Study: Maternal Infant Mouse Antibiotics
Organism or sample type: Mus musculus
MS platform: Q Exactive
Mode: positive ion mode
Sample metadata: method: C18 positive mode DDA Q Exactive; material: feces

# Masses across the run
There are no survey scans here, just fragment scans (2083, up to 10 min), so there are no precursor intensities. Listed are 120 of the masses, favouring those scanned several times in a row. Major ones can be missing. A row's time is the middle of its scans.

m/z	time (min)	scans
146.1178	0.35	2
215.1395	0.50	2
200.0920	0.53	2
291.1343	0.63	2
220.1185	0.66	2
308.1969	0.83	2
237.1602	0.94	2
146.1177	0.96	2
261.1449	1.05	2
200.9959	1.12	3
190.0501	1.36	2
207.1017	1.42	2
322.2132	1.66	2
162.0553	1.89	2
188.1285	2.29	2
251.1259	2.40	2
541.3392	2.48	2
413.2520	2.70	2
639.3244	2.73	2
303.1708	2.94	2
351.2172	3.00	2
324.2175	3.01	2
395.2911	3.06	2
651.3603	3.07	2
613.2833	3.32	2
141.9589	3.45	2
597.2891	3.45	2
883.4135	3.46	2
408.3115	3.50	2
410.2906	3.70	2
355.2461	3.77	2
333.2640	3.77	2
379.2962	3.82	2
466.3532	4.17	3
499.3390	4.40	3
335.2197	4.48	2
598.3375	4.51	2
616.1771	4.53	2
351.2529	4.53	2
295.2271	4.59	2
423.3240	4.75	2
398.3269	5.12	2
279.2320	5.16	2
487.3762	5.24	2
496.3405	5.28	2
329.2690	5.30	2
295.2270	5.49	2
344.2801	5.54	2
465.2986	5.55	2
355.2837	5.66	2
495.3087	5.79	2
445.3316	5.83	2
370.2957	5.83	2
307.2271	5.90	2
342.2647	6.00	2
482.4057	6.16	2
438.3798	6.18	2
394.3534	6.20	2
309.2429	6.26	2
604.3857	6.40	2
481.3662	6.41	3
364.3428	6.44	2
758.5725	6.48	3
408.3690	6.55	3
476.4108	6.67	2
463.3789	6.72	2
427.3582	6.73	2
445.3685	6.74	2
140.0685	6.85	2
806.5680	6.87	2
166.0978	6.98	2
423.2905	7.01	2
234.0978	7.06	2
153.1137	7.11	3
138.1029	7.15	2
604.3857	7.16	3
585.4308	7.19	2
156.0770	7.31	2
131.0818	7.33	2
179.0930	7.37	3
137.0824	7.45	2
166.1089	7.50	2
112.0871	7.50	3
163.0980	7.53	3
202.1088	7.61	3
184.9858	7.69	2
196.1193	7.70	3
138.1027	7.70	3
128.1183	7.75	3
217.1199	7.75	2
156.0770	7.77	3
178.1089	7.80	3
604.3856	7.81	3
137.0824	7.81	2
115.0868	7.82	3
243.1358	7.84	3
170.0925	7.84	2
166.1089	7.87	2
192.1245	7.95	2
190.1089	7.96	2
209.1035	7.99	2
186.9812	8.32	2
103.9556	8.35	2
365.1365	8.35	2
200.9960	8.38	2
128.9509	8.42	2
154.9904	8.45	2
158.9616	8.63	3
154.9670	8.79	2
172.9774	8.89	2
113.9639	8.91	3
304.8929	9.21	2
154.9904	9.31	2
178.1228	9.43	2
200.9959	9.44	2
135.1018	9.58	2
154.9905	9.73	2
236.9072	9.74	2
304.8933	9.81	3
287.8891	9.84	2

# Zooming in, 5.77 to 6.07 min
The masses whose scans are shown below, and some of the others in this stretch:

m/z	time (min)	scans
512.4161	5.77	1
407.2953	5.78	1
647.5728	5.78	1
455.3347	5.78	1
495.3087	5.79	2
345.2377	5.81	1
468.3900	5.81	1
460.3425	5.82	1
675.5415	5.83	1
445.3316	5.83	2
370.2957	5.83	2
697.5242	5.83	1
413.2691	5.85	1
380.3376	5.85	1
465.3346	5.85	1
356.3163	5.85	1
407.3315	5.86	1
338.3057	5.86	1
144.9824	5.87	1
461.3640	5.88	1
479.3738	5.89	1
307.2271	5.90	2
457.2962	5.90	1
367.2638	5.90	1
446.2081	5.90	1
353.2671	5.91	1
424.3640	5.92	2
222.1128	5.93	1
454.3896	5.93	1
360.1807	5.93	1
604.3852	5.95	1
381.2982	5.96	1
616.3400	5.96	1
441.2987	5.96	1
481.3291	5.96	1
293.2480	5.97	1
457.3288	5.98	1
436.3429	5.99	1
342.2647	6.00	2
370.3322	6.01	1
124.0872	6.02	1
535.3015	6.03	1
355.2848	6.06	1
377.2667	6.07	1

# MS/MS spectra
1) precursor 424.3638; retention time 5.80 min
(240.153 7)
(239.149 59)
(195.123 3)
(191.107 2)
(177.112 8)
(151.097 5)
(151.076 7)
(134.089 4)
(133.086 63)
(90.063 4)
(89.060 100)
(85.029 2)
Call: Likely Laureth-5, CCCCCCCCCCCCOCCOCCOCCOCCOCCO or a close isomer (C22H46O6, [M+NH4]+). Confidence 0.78.
Fragment ions:
- 151.076 C9H11O2+
- 151.097 C6H15O4+
- 239.149 C10H23O6+
Chance of each structure for C22H46O6 [M+NH4]+:
- Laureth-5, CCCCCCCCCCCCOCCOCCOCCOCCOCCO 49%
- CCCCCCCCCCC(C)OCCOCCOCCOCCOCCO 17%
- CCCCCCCCCC(CC)OCCOCCOCCOCCOCCO 9%
- CCCCCCCC(CCCC)OCCOCCOCCOCCOCCO 4%
- something else 21%

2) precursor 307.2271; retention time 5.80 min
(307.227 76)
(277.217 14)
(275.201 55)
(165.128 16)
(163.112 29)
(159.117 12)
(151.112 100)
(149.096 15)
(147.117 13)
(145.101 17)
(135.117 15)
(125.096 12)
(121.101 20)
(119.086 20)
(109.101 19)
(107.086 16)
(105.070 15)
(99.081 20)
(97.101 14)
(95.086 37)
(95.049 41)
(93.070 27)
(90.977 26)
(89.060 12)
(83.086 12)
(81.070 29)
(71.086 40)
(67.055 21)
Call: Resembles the [M+H-H2O]+ spectrum of FA 18:3;O2 (m/z 293.2111); the precursor differs by +CH2. Ion formula C19H31O3+. The link is tentative.
Fragment ions:
- 67.055 C5H7+
- 71.086 C5H11+
- 81.070 C6H9+
- 83.086 C6H11+
- 93.070 C7H9+
- 95.049 C6H7O+
- 95.086 C7H11+
- 97.101 C7H13+
- 99.081 C6H11O+
- 105.070 C8H9+
- 107.086 C8H11+
- 109.101 C8H13+
- 119.086 C9H11+
- 125.096 C8H13O+
- 135.117 C10H15+
- 145.101 C11H13+
- 147.117 C11H15+
- 149.096 C10H13O+
- 151.112 C10H15O+
- 159.117 C12H15+
- 163.112 C11H15O+
- 165.128 C11H17O+
- 275.201 C18H27O2+ loss of CH4O
- 307.227 precursor

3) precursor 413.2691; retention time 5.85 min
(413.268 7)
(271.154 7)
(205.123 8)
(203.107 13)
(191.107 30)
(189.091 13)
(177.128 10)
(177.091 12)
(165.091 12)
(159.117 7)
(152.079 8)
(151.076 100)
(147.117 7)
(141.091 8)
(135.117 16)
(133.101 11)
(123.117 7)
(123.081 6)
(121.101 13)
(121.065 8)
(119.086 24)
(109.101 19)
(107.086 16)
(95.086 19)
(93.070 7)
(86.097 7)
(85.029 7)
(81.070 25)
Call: Composition C26H37O4+; not identified further. Confidence 0.99.
Fragment ions:
- 81.070 C6H9+
- 85.029 C4H5O2+
- 93.070 C7H9+
- 95.086 C7H11+
- 107.086 C8H11+
- 109.101 C8H13+
- 119.086 C9H11+
- 121.065 C8H9O+
- 123.081 C8H11O+
- 123.117 C9H15+
- 133.101 C10H13+
- 135.117 C10H15+
- 141.091 C8H13O2+
- 147.117 C11H15+
- 151.076 C9H11O2+
- 159.117 C12H15+
- 165.091 C10H13O2+
- 177.091 C11H13O2+
- 177.128 C12H17O+
- 189.091 C12H13O2+
- 191.107 C12H15O2+
- 203.107 C13H15O2+
- 205.123 C13H17O2+
- 413.268 precursor

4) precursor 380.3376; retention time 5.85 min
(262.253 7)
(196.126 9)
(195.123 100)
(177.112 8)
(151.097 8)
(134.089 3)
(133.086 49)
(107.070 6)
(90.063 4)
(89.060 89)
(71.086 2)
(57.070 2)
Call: Tentatively 3,6,9,12-Tetraoxatetracosan-1-ol, CCCCCCCCCCCCOCCOCCOCCOCCO or a related isomer (C20H42O5, [M+NH4]+). Confidence 0.69.
Fragment ions:
- 107.070 C4H11O3+
- 151.097 C6H15O4+
- 195.123 C8H19O5+
- 262.253 C18H32N+

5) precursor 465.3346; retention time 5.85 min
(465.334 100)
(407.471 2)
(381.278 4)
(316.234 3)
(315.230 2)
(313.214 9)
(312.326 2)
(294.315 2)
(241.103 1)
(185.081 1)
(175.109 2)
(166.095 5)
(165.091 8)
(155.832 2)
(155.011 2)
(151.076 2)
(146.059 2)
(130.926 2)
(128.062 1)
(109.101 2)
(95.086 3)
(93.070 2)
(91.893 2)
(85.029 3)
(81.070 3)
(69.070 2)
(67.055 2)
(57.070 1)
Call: Best ion formula, uncertain: C29H46NaO3+. Confidence 0.66.
Fragment ions:
- 57.070 C4H9+
- 67.055 C5H7+
- 69.070 C5H9+
- 81.070 C6H9+
- 85.029 C4H5O2+
- 93.070 C7H9+
- 95.086 C7H11+
- 109.101 C8H13+
- 128.062 C10H8+•
- 151.076 C9H11O2+
- 165.091 C10H13O2+
- 175.109 C10H16NaO+
- 313.214 C19H30NaO2+
- 315.230 C19H32NaO2+
- 381.278 C24H38NaO2+ loss of C5H8O
- 465.334 precursor
Chance of each structure for C29H46O3 [M+Na]+:
- Testosterone decanoate, CCCCCCCCCC(=O)OC1CCC2C3CCC4=CC(=O)CCC4(C)C3CCC12C 25%
- something else 75%

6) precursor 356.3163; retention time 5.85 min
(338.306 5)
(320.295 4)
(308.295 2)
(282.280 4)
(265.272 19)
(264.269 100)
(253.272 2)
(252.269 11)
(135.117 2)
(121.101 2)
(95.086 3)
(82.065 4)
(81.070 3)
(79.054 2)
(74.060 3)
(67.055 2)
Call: Tentatively the lipid Cer 21:1;O2 (C21H41NO3, [M+H]+). Confidence 0.59.
Fragment ions:
- 82.065 C5H8N+
- 252.269 C17H34N+
- 264.269 C18H34N+ loss of C3H8O3
- 282.280 C18H36NO+ loss of C3H6O2
- 338.306 C21H40NO2+ loss of H2O

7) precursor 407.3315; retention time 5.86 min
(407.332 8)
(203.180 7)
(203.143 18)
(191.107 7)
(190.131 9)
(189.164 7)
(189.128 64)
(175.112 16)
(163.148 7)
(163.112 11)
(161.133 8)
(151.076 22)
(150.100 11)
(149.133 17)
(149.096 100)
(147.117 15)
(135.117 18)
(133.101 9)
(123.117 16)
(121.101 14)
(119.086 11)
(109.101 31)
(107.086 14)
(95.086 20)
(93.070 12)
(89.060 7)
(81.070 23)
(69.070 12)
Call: Best ion formula, uncertain: C29H43O+. Another ion of the same compound would help confirm this. Confidence 0.85.
Fragment ions:
- 69.070 C5H9+
- 81.070 C6H9+
- 93.070 C7H9+
- 95.086 C7H11+
- 107.086 C8H11+
- 109.101 C8H13+
- 119.086 C9H11+
- 123.117 C9H15+
- 133.101 C10H13+
- 135.117 C10H15+
- 147.117 C11H15+
- 149.096 C10H13O+
- 149.133 C11H17+
- 161.133 C12H17+
- 163.112 C11H15O+
- 163.148 C12H19+
- 175.112 C12H15O+
- 189.128 C13H17O+
- 189.164 C14H21+
- 203.143 C14H19O+
- 203.180 C15H23+
- 407.332 precursor

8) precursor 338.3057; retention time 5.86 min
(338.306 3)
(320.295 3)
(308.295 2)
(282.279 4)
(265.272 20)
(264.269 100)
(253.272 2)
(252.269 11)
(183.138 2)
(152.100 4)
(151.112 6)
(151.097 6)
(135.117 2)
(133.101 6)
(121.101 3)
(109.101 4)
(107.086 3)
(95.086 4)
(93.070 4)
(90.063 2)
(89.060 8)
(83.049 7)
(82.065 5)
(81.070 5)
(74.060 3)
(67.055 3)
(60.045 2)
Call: Appears at about the same time as scan 6, and together they fit one molecule, C21H41NO3, as [M+H]+ there and [M+H-H2O]+ here. Tentatively the lipid Cer 21:1;O2 (C21H41NO3, [M+H-H2O]+). Confidence 0.51.
Fragment ions:
- 81.070 C6H9+
- 82.065 C5H8N+
- 83.049 C5H7O+
- 93.070 C7H9+
- 95.086 C7H11+
- 133.101 C10H13+
- 151.112 C10H15O+
- 252.269 C17H34N+ loss of C4H6O2
- 264.269 C18H34N+ loss of C3H6O2
- 338.306 precursor

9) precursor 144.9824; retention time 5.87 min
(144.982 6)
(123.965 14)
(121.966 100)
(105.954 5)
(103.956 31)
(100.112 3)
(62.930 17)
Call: Reads as inorganic or metal-containing ion. Confidence 0.80.

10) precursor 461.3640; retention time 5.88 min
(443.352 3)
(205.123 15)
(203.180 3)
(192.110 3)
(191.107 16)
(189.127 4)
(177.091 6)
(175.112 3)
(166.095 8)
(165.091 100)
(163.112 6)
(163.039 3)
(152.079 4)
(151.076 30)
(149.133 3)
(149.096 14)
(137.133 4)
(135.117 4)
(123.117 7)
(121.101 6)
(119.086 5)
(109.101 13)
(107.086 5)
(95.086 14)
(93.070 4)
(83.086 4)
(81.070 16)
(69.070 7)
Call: Composition C29H49O4+; not identified further. Confidence 0.92. Class: Prenol lipids. This scan alone may not settle the call.
Fragment ions:
- 69.070 C5H9+
- 81.070 C6H9+
- 93.070 C7H9+
- 95.086 C7H11+
- 107.086 C8H11+
- 109.101 C8H13+
- 119.086 C9H11+
- 123.117 C9H15+
- 149.096 C10H13O+
- 151.076 C9H11O2+
- 163.112 C11H15O+
- 165.091 C10H13O2+
- 177.091 C11H13O2+
- 189.127 C13H17O+
- 191.107 C12H15O2+
- 205.123 C13H17O2+

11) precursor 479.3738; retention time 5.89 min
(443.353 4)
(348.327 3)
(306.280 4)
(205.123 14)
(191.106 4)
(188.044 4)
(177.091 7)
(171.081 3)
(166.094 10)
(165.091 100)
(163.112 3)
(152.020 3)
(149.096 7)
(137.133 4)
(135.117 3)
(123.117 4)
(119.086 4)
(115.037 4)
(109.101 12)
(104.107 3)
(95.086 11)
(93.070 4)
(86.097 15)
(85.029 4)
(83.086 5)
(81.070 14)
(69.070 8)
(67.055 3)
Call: By mass alone: 165.091 C10H13O2+, 149.096 C10H13O+, 109.101 C8H13+, 95.086 C7H11+, 86.097 C5H12N+, 81.070 C6H9+, 69.070 C5H9+.

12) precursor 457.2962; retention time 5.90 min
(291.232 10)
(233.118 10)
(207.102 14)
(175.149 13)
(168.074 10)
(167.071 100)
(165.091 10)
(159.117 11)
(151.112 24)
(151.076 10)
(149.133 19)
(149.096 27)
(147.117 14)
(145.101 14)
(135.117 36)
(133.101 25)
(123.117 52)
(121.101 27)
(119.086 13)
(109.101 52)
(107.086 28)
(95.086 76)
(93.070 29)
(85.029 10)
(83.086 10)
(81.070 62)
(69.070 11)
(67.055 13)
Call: Best ion formula, uncertain: C28H41O5+. Confidence 0.78.
Fragment ions:
- 67.055 C5H7+
- 69.070 C5H9+
- 81.070 C6H9+
- 83.086 C6H11+
- 85.029 C4H5O2+
- 93.070 C7H9+
- 95.086 C7H11+
- 107.086 C8H11+
- 109.101 C8H13+
- 119.086 C9H11+
- 123.117 C9H15+
- 133.101 C10H13+
- 135.117 C10H15+
- 145.101 C11H13+
- 147.117 C11H15+
- 149.096 C10H13O+
- 149.133 C11H17+
- 151.076 C9H11O2+
- 151.112 C10H15O+
- 159.117 C12H15+
- 165.091 C10H13O2+
- 167.071 C9H11O3+
- 175.149 C13H19+
- 207.102 C12H15O3+
- 233.118 C14H17O3+
- 291.232 C19H31O2+

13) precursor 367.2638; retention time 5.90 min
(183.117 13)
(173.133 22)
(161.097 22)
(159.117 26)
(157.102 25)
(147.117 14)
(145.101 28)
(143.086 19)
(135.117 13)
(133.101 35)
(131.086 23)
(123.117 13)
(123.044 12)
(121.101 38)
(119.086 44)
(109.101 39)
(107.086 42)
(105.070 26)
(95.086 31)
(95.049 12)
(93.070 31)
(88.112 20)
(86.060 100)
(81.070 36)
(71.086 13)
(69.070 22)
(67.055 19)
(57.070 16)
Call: Composition C25H35O2+; not identified further. Confidence 0.99.
Fragment ions:
- 57.070 C4H9+
- 67.055 C5H7+
- 69.070 C5H9+
- 71.086 C5H11+
- 81.070 C6H9+
- 93.070 C7H9+
- 95.049 C6H7O+
- 95.086 C7H11+
- 105.070 C8H9+
- 107.086 C8H11+
- 109.101 C8H13+
- 119.086 C9H11+
- 123.044 C7H7O2+
- 123.117 C9H15+
- 131.086 C10H11+
- 133.101 C10H13+
- 135.117 C10H15+
- 143.086 C11H11+
- 145.101 C11H13+
- 147.117 C11H15+
- 157.102 C12H13+
- 159.117 C12H15+
- 161.097 C11H13O+
- 173.133 C13H17+
- 183.117 C14H15+
Chance of each structure:
- CC(C=O)=CC=CC=C(C)C=CC=C(C)C=CC1C(C)=CC(O)CC1(C)C as [M+H]+ 19%
- CC(C=O)=CC=CC=C(C)C=CC=C(C)C=CC1(O)C(C)(C)CCCC1(C)O as [M+H-H2O]+ 8%
- something else 73%

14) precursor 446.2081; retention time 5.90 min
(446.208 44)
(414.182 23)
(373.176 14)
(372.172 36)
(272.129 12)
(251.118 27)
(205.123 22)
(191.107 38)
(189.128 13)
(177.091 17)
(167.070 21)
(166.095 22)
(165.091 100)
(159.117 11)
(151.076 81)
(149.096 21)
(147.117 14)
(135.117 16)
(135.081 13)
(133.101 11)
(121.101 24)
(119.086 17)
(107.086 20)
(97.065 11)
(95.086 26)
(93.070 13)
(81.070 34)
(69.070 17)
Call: Precursor loses CH4O to 414.182. Candidate ion formulas, none certain: C26H28N3O4+ 0.88. The first would be C26H27N3O4 as [M+H]+. Assuming C26H28N3O4+: fragment formulas: 414.182 C25H24N3O3+, 372.172 C23H22N3O2+, 272.129 C16H18NO3+, 251.118 C16H15N2O+, 205.123 C13H17O2+, 191.107 C12H15O2+, 189.128 C13H17O+, 177.091 C11H13O2+, 167.070 C9H11O3+, 165.091 C10H13O2+, 159.117 C12H15+, 151.076 C9H11O2+, 149.096 C10H13O+, 147.117 C11H15+, 135.117 C10H15+, 135.081 C9H11O+, 133.101 C10H13+, 119.086 C9H11+, 107.086 C8H11+, 97.065 C6H9O+, 95.086 C7H11+, 93.070 C7H9+, 81.070 C6H9+, 69.070 C5H9+.

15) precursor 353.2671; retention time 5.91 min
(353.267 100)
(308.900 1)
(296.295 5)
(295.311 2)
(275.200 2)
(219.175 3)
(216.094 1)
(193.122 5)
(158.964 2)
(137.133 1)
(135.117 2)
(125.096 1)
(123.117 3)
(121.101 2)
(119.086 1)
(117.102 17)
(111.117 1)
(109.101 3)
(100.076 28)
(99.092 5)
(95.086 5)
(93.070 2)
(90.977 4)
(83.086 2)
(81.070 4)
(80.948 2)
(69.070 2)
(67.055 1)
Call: By mass alone: 135.117 C10H15+, 123.117 C9H15+, 117.102 C5H13N2O+, 109.101 C8H13+, 100.076 C5H10NO+, 99.092 C5H11N2+, 95.086 C7H11+, 93.070 C7H9+, 83.086 C6H11+, 81.070 C6H9+, 69.070 C5H9+, 67.055 C5H7+.

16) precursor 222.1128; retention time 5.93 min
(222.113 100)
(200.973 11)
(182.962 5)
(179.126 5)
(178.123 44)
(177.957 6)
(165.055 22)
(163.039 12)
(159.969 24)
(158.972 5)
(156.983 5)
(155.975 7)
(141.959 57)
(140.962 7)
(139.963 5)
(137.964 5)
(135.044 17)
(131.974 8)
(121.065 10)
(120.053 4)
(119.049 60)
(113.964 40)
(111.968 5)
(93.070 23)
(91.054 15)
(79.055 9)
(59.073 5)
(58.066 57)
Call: Best ion formula, uncertain: C12H16NO3+. Confidence 0.85.
Fragment ions:
- 58.066 C3H8N+
- 79.055 C6H7+
- 91.054 C7H7+
- 93.070 C7H9+
- 119.049 C8H7O+
- 121.065 C8H9O+
- 135.044 C8H7O2+ loss of C4H9NO
- 163.039 C9H7O3+ loss of C3H9N
- 165.055 C9H9O3+ loss of C3H7N
- 178.123 C11H16NO+ loss of CO2
- 222.113 precursor

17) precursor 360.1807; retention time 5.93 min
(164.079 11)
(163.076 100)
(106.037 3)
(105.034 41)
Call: [M+NH4]+ of C20H22O5; best candidate, uncertain: Di(propylene glycol) dibenzoate, CC(COCC(C)OC(=O)c1ccccc1)OC(=O)c1ccccc1. Confidence 0.63.
Fragment ions:
- 105.034 C7H5O+
- 163.076 C10H11O2+
Chance of each structure for C20H22O5 [M+NH4]+:
- Di(propylene glycol) dibenzoate, CC(COCC(C)OC(=O)c1ccccc1)OC(=O)c1ccccc1 63%
- 2-(2-benzoyloxypropoxy)propyl benzoate, CC(COC(=O)c1ccccc1)OCC(C)OC(=O)c1ccccc1 14%
- 2-(1-benzoyloxypropan-2-yloxy)propyl benzoate, CC(COC(=O)c1ccccc1)OC(C)COC(=O)c1ccccc1 6%
- 3-(3-benzoyloxypropoxy)propyl benzoate, O=C(OCCCOCCCOC(=O)c1ccccc1)c1ccccc1 4%
- something else 13%

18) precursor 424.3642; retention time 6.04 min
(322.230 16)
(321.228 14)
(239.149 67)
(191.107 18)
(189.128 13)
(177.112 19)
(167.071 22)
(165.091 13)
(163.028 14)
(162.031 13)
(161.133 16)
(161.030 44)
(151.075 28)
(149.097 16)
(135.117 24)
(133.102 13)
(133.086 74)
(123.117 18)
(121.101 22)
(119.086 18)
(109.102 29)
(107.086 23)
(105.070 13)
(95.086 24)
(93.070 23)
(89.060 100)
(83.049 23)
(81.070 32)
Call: Tentatively Laureth-5, CCCCCCCCCCCCOCCOCCOCCOCCOCCO or a related isomer (C22H46O6, [M+NH4]+). Confidence 0.58.
Fragment ions:
- 81.070 C6H9+
- 83.049 C5H7O+
- 93.070 C7H9+
- 95.086 C7H11+
- 105.070 C8H9+
- 107.086 C8H11+
- 109.102 C8H13+
- 119.086 C9H11+
- 123.117 C9H15+
- 133.102 C10H13+
- 135.117 C10H15+
- 149.097 C10H13O+
- 151.075 C9H11O2+
- 161.133 C12H17+
- 165.091 C10H13O2+
- 189.128 C13H17O+
- 239.149 C10H23O6+
Chance of each structure for C22H46O6 [M+NH4]+:
- Laureth-5, CCCCCCCCCCCCOCCOCCOCCOCCOCCO 45%
- something else 55%

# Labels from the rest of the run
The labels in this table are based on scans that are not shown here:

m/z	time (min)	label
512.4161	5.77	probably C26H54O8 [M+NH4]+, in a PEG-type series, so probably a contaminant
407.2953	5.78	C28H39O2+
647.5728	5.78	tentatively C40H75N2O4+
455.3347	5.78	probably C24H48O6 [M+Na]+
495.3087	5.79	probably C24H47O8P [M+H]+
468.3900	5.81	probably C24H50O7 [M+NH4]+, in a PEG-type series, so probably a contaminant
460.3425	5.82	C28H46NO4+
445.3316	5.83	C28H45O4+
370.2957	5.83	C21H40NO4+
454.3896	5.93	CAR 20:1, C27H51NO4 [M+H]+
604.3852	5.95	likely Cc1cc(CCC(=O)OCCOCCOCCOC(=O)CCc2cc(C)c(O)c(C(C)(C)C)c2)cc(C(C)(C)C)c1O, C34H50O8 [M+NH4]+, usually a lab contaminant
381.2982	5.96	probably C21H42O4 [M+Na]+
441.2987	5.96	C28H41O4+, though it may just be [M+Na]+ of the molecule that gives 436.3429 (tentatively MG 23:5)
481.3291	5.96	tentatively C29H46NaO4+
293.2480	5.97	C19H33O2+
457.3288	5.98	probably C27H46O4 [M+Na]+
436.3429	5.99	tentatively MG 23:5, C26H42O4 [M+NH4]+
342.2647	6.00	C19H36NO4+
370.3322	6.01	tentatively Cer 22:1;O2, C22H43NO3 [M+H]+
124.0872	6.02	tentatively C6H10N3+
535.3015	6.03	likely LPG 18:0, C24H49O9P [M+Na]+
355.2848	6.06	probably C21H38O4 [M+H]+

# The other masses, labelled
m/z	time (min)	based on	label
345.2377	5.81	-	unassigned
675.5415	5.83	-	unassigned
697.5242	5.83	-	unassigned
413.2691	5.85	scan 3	C26H37O4+
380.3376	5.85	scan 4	tentatively 3,6,9,12-Tetraoxatetracosan-1-ol or an isomer, C20H42O5 [M+NH4]+, usually a lab contaminant
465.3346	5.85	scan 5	tentatively C29H46NaO3+
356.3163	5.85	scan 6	tentatively Cer 21:1;O2, C21H41NO3 [M+H]+
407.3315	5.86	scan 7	tentatively C29H43O+
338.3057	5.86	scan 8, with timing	probably [M+H-H2O]+ of the molecule that gives 356.3163 (tentatively Cer 21:1;O2)
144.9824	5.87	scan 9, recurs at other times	probably an inorganic or metal-containing ion (perhaps background, or a peak's tail)
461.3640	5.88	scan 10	probably C29H49O4+
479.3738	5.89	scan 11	unassigned
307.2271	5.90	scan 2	C19H31O3+
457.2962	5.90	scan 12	tentatively C28H41O5+
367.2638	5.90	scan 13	C25H35O2+
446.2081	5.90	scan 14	unassigned
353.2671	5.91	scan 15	unassigned
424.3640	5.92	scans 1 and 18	likely Laureth-5 or an isomer, C22H46O6 [M+NH4]+, usually a lab contaminant
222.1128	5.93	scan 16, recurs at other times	tentatively C12H16NO3+ (perhaps background, or a peak's tail)
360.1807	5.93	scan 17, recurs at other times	tentatively Di(propylene glycol) dibenzoate, C20H22O5 [M+NH4]+, usually a lab contaminant (perhaps background, or a peak's tail)
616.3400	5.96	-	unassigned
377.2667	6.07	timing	probably [M+Na]+ of the molecule that gives 355.2848 (C21H38O4)

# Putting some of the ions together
- At 5.85 min, 2 masses probably come from one molecule, tentatively Cer 21:1;O2 (C21H41NO3): 356.3163 [M+H]+ and 338.3057 [M+H-H2O]+.
- At 6.06 min, 2 masses probably come from one molecule, C21H38O4: 355.2848 [M+H]+ and 377.2667 [M+Na]+.